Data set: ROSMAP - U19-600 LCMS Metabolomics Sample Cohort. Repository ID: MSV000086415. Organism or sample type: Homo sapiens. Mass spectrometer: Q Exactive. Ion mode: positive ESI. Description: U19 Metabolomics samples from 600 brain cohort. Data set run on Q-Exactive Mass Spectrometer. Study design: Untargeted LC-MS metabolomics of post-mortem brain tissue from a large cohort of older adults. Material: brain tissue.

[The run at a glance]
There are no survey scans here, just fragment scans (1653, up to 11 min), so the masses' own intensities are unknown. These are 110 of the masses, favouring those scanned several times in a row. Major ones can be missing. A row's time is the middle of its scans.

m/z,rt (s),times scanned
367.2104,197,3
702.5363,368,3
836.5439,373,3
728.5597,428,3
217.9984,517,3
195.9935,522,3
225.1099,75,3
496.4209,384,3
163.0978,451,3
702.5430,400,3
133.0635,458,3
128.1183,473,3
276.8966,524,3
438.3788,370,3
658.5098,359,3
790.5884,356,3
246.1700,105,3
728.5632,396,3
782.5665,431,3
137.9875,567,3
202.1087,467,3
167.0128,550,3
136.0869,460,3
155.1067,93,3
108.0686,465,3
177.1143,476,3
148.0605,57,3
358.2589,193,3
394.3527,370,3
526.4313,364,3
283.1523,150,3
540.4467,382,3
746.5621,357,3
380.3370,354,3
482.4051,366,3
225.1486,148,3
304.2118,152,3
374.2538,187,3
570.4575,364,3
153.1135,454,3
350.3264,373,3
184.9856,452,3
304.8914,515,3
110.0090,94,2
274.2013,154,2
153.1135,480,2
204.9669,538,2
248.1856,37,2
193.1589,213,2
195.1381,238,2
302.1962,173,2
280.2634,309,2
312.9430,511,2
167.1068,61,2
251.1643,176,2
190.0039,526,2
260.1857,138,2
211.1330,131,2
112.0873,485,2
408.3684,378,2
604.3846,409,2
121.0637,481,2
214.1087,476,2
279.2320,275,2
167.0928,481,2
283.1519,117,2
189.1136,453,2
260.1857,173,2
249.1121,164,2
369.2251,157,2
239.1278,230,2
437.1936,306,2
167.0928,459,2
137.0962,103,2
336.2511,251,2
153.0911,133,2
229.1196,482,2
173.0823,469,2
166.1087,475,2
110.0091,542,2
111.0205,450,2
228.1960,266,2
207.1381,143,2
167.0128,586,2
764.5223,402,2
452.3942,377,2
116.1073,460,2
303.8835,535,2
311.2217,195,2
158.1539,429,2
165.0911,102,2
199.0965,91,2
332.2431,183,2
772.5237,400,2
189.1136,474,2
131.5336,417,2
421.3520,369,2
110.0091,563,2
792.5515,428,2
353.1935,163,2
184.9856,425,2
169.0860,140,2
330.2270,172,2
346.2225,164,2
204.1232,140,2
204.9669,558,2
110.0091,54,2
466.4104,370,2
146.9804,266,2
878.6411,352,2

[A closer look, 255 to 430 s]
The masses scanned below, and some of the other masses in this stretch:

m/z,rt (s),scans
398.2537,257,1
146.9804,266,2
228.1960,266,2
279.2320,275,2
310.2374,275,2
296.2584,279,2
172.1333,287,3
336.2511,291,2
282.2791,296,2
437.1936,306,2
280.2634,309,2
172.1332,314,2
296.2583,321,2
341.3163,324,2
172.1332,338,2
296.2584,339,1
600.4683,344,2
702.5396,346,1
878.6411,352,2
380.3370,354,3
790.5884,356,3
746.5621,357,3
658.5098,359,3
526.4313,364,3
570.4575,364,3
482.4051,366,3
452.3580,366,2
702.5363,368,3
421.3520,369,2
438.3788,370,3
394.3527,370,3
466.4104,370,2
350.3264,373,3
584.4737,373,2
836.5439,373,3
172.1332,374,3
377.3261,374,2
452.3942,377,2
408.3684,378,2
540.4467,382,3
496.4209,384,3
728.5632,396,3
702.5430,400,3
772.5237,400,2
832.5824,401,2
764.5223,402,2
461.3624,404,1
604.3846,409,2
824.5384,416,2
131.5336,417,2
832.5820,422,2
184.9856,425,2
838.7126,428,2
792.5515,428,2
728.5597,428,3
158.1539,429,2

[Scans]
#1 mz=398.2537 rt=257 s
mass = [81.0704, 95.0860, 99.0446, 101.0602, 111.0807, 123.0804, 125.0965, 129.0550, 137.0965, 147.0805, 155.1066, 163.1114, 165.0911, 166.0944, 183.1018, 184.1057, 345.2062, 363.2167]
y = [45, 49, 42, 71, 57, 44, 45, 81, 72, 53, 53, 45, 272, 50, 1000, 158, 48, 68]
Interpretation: Likely formula C21H32O6 ([M+NH4]+, ion C21H36NO6+).

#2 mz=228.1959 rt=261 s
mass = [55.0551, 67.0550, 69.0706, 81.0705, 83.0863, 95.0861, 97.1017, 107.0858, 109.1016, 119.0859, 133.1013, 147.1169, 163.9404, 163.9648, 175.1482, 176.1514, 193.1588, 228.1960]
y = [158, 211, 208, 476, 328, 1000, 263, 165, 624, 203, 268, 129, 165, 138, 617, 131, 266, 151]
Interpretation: Peaks explained: 175.1482 C13H19+, 109.1016 C8H13+, 95.0861 C7H11+. The ion is C13H26NO2+.

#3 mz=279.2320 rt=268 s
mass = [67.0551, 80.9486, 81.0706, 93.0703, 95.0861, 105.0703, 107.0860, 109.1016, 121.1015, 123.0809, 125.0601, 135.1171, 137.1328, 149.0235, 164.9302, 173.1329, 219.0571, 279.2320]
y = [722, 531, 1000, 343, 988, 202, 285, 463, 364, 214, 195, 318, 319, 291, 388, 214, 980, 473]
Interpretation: The ion is C18H31O2+.

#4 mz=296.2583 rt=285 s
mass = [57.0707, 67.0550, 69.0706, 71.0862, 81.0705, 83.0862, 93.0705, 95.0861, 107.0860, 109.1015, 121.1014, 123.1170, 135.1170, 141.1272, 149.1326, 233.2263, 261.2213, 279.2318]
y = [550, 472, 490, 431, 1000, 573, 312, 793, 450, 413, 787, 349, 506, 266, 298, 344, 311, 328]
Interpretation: The ion is C18H34NO2+.

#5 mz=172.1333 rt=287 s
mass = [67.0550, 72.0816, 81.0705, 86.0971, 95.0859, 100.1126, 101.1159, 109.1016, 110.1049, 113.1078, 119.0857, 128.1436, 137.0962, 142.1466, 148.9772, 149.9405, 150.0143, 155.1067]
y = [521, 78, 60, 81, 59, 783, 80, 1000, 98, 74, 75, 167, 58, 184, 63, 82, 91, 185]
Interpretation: Peaks explained: 155.1067 C9H15O2+, 119.0857 C9H11+, 109.1016 C8H13+, 95.0859 C7H11+, 81.0705 C6H9+, 67.0550 C5H7+. The ion is C9H18NO2+.

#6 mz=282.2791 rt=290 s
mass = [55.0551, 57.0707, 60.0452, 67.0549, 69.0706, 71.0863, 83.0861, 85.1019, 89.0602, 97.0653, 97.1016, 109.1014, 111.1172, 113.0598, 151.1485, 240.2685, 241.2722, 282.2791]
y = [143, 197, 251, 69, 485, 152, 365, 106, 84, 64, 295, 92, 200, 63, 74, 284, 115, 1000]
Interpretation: Fragments: 240.2685 C16H34N+, 111.1172 C8H15+, 97.1016 C7H13+, 83.0861 C6H11+, 69.0706 C5H9+, 60.0452 C2H6NO+. The ion is C18H36NO+.
Structure candidates, most likely first:
N-[(E)-hexadec-2-enyl]acetamide, CCCCCCCCCCCCCC=CCNC(C)=O as [M+H]+ (0.26)
N-[(2S,3R)-3-hydroxyhexadecan-2-yl]acetamide, CCCCCCCCCCCCCC(O)C(C)NC(C)=O as [M+H-H2O]+ (0.08)
none of these (0.66)

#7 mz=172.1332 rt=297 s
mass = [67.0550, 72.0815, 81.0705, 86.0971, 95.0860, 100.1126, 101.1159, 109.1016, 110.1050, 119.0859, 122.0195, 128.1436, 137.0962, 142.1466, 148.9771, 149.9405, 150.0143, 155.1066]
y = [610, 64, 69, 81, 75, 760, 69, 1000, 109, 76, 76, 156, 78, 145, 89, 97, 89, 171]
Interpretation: Assigned ions: 109.1016 C8H13+, 67.0550 C5H7+. The ion is C9H18NO2+.

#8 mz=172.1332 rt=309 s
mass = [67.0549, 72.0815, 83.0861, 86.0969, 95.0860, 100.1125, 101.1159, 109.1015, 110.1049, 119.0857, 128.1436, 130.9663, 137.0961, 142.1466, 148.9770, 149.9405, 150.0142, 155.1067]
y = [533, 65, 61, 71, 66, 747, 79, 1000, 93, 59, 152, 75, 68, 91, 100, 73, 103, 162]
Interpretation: The ion is C9H18NO2+.

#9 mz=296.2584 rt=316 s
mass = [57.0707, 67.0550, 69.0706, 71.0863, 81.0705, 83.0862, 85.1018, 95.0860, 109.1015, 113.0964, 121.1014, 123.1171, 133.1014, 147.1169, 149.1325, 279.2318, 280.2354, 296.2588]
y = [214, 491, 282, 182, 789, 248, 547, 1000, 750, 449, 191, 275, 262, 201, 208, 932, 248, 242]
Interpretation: Fragments: 279.2318 C18H31O2+, 95.0860 C7H11+, 81.0705 C6H9+. The ion is C18H34NO2+.

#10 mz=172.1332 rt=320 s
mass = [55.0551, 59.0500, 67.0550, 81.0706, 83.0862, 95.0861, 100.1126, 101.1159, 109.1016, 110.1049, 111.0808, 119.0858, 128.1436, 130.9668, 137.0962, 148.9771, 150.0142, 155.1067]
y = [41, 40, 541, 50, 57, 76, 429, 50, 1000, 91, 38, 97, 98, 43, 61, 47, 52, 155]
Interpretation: The ion is C9H18NO2+.

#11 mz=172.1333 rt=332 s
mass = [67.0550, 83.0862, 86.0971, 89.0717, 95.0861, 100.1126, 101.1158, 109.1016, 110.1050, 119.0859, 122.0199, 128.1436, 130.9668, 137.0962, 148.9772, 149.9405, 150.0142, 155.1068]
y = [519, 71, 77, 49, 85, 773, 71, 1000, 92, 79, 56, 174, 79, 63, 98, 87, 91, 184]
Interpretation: The ion is C9H18NO2+.

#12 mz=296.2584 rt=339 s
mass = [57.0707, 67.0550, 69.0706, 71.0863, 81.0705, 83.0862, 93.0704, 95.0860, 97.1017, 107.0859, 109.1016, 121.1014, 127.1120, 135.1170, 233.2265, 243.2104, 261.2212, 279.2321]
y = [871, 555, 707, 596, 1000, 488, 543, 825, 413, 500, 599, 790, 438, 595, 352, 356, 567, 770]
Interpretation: Assigned product ions: 279.2321 C18H31O2+, 121.1014 C9H13+, 95.0860 C7H11+, 81.0705 C6H9+, 69.0706 C5H9+, 57.0707 C4H9+. The ion is C18H34NO2+.

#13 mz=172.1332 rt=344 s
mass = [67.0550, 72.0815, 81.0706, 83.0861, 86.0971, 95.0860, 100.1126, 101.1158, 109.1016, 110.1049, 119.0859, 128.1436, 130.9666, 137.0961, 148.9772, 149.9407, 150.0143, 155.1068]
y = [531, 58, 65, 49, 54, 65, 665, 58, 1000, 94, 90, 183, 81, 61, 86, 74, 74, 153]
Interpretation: Peaks explained: 155.1068 C9H15O2+, 119.0859 C9H11+, 109.1016 C8H13+, 67.0550 C5H7+. The ion is C9H18NO2+. May be an in-source fragment.

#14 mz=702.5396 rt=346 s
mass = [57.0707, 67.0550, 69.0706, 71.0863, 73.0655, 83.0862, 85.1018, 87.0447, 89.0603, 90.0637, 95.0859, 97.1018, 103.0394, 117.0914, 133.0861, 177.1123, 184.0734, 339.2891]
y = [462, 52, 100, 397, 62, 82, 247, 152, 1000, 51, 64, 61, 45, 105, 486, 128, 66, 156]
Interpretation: Likely formula C35H72O12 ([M+NH4]+, ion C35H76NO12+).

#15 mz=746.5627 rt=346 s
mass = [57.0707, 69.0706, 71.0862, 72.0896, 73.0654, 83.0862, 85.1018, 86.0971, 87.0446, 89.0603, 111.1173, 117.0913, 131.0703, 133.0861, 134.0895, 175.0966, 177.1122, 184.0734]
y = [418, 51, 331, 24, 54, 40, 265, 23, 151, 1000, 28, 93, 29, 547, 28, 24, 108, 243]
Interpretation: Likely formula C37H76O13 ([M+NH4]+, ion C37H80NO13+).

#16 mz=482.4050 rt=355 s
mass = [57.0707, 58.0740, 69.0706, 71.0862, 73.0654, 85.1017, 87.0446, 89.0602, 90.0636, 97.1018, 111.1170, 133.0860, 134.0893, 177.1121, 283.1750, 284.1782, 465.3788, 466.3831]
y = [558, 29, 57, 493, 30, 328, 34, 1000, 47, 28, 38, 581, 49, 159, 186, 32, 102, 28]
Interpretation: Assigned ions: 85.1017 C6H13+, 71.0862 C5H11+, 57.0707 C4H9+. Likely formula C25H52O7 ([M+NH4]+, ion C25H56NO7+). Class: Organooxygen compounds.

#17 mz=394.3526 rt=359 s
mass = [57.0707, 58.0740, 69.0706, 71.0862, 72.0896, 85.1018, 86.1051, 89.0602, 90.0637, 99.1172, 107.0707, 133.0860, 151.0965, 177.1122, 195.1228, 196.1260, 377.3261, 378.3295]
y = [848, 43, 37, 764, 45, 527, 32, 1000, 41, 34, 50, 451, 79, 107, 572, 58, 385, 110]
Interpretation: Fragment formulas: 195.1228 C8H19O5+, 85.1018 C6H13+, 71.0862 C5H11+, 57.0707 C4H9+. Likely formula C21H44O5 ([M+NH4]+, ion C21H48NO5+).

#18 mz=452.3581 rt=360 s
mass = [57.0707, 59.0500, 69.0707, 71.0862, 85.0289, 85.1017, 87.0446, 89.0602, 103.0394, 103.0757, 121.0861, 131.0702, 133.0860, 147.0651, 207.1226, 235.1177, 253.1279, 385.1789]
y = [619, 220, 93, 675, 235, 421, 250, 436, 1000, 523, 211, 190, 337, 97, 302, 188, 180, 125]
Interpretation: Likely formula C23H46O7 ([M+NH4]+, ion C23H50NO7+).

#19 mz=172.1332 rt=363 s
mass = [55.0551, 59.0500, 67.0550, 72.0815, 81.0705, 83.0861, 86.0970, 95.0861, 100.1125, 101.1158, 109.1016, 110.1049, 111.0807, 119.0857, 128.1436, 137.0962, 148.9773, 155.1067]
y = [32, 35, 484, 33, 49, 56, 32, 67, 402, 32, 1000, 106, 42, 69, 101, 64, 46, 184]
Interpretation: The ion is C9H18NO2+.

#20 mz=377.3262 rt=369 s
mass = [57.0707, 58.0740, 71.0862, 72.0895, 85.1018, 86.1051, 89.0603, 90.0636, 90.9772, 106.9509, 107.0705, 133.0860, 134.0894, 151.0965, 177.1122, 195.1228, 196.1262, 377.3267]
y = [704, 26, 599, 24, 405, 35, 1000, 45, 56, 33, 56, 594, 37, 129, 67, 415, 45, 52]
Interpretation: Elutes with scan 17, and the two masses fit one molecule, C21H44O5, as [M+NH4]+ there and [M+H]+ here. Assigned product ions: 195.1228 C8H19O5+, 85.1018 C6H13+, 71.0862 C5H11+, 57.0707 C4H9+. Tentatively 2-[2-[2-(2-tridecoxyethoxy)ethoxy]ethoxy]ethanol, CCCCCCCCCCCCCOCCOCCOCCOCCO or a related isomer (C21H44O5, [M+H]+).

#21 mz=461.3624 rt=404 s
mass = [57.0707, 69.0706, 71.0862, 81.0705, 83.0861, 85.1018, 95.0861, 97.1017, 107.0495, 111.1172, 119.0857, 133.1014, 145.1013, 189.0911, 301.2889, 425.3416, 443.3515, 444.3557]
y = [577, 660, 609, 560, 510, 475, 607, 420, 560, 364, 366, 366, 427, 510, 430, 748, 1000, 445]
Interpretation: The ion is C29H49O4+.

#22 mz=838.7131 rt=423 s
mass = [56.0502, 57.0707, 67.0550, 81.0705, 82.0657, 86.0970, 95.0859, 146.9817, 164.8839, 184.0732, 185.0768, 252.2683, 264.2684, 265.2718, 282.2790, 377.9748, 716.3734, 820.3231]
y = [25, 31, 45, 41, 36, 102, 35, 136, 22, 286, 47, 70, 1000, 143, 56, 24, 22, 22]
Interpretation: HexCer 18:1;O2/26:1, C50H95NO8, [M+H]+; hexosylceramide by its class-specific fragments. Double-bond positions are not determined.

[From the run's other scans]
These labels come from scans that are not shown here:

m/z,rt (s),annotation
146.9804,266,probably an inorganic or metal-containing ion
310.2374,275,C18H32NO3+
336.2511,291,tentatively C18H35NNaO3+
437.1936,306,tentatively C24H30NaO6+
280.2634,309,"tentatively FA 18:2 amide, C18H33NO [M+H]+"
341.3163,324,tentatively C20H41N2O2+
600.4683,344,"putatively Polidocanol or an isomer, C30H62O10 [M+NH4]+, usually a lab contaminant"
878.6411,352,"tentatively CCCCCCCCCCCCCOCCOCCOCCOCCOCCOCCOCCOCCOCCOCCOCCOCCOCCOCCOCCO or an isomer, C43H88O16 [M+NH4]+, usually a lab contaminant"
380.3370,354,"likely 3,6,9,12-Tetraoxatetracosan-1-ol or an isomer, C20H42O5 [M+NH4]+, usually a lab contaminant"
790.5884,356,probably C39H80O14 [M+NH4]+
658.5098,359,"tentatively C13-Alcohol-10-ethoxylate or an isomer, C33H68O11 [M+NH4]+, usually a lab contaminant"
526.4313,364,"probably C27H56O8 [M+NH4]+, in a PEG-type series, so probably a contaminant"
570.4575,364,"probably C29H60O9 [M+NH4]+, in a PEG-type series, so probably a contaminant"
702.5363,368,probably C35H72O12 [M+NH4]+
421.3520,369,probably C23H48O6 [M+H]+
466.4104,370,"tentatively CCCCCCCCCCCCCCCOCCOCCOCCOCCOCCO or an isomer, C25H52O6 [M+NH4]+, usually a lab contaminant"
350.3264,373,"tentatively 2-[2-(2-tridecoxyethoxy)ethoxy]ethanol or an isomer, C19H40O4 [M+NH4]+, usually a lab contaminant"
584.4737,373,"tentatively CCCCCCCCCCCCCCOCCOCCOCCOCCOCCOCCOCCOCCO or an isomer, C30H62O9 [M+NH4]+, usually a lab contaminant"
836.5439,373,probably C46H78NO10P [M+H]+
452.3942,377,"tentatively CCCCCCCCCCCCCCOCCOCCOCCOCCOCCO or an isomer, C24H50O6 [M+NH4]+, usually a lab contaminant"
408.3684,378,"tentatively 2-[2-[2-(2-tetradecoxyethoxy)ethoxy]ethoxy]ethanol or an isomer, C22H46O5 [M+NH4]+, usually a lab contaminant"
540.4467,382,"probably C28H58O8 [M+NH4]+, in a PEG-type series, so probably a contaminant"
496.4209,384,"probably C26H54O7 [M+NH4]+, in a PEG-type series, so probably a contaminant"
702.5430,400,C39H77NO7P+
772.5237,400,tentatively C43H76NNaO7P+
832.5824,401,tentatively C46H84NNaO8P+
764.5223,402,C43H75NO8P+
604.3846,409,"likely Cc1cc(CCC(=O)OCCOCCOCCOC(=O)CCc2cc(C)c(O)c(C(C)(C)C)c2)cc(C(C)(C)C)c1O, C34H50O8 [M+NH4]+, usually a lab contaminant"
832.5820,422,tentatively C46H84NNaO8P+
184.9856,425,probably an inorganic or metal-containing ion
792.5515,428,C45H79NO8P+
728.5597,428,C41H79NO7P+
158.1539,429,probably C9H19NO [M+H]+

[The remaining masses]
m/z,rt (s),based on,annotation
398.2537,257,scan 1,probably C21H32O6 [M+NH4]+
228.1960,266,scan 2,C13H26NO2+
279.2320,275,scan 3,C18H31O2+
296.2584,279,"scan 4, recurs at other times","C18H34NO2+ (perhaps background, or a peak's tail)"
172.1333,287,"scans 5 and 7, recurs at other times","C9H18NO2+ (perhaps background, or a peak's tail)"
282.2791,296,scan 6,C18H36NO+
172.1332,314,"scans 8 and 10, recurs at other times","C9H18NO2+ (perhaps background, or a peak's tail)"
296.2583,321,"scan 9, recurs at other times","C18H34NO2+ (perhaps background, or a peak's tail)"
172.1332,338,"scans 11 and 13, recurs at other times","C9H18NO2+ (perhaps background, or a peak's tail)"
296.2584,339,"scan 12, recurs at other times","C18H34NO2+ (perhaps background, or a peak's tail)"
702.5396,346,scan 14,probably C35H72O12 [M+NH4]+
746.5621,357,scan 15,probably C37H76O13 [M+NH4]+
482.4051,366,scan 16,"probably C25H52O7 [M+NH4]+, in a PEG-type series, so probably a contaminant"
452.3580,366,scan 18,probably C23H46O7 [M+NH4]+
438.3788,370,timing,probably [M+NH4]+ of the molecule that gives 421.3520 (C23H48O6)
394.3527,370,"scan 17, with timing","probably [M+NH4]+ of the molecule that gives 377.3261 (C21H44O5), usually a lab contaminant"
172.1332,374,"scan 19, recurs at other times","C9H18NO2+ (perhaps background, or a peak's tail)"
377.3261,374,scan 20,"tentatively 2-[2-[2-(2-tridecoxyethoxy)ethoxy]ethoxy]ethanol or an isomer, C21H44O5 [M+H]+, usually a lab contaminant"
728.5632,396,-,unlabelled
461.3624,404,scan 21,C29H49O4+
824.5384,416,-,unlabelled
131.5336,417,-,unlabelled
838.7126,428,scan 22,"HexCer 18:1;O2/26:1, C50H95NO8 [M+H]+"

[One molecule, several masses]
- At 369 s, 2 masses probably come from one molecule, C23H48O6: 421.3520 [M+H]+ and 438.3788 [M+NH4]+.
- At 374 s, 2 masses probably come from one molecule, tentatively 2-[2-[2-(2-tridecoxyethoxy)ethoxy]ethoxy]ethanol or an isomer (C21H44O5), usually a lab contaminant: 377.3261 [M+H]+ and 394.3527 [M+NH4]+.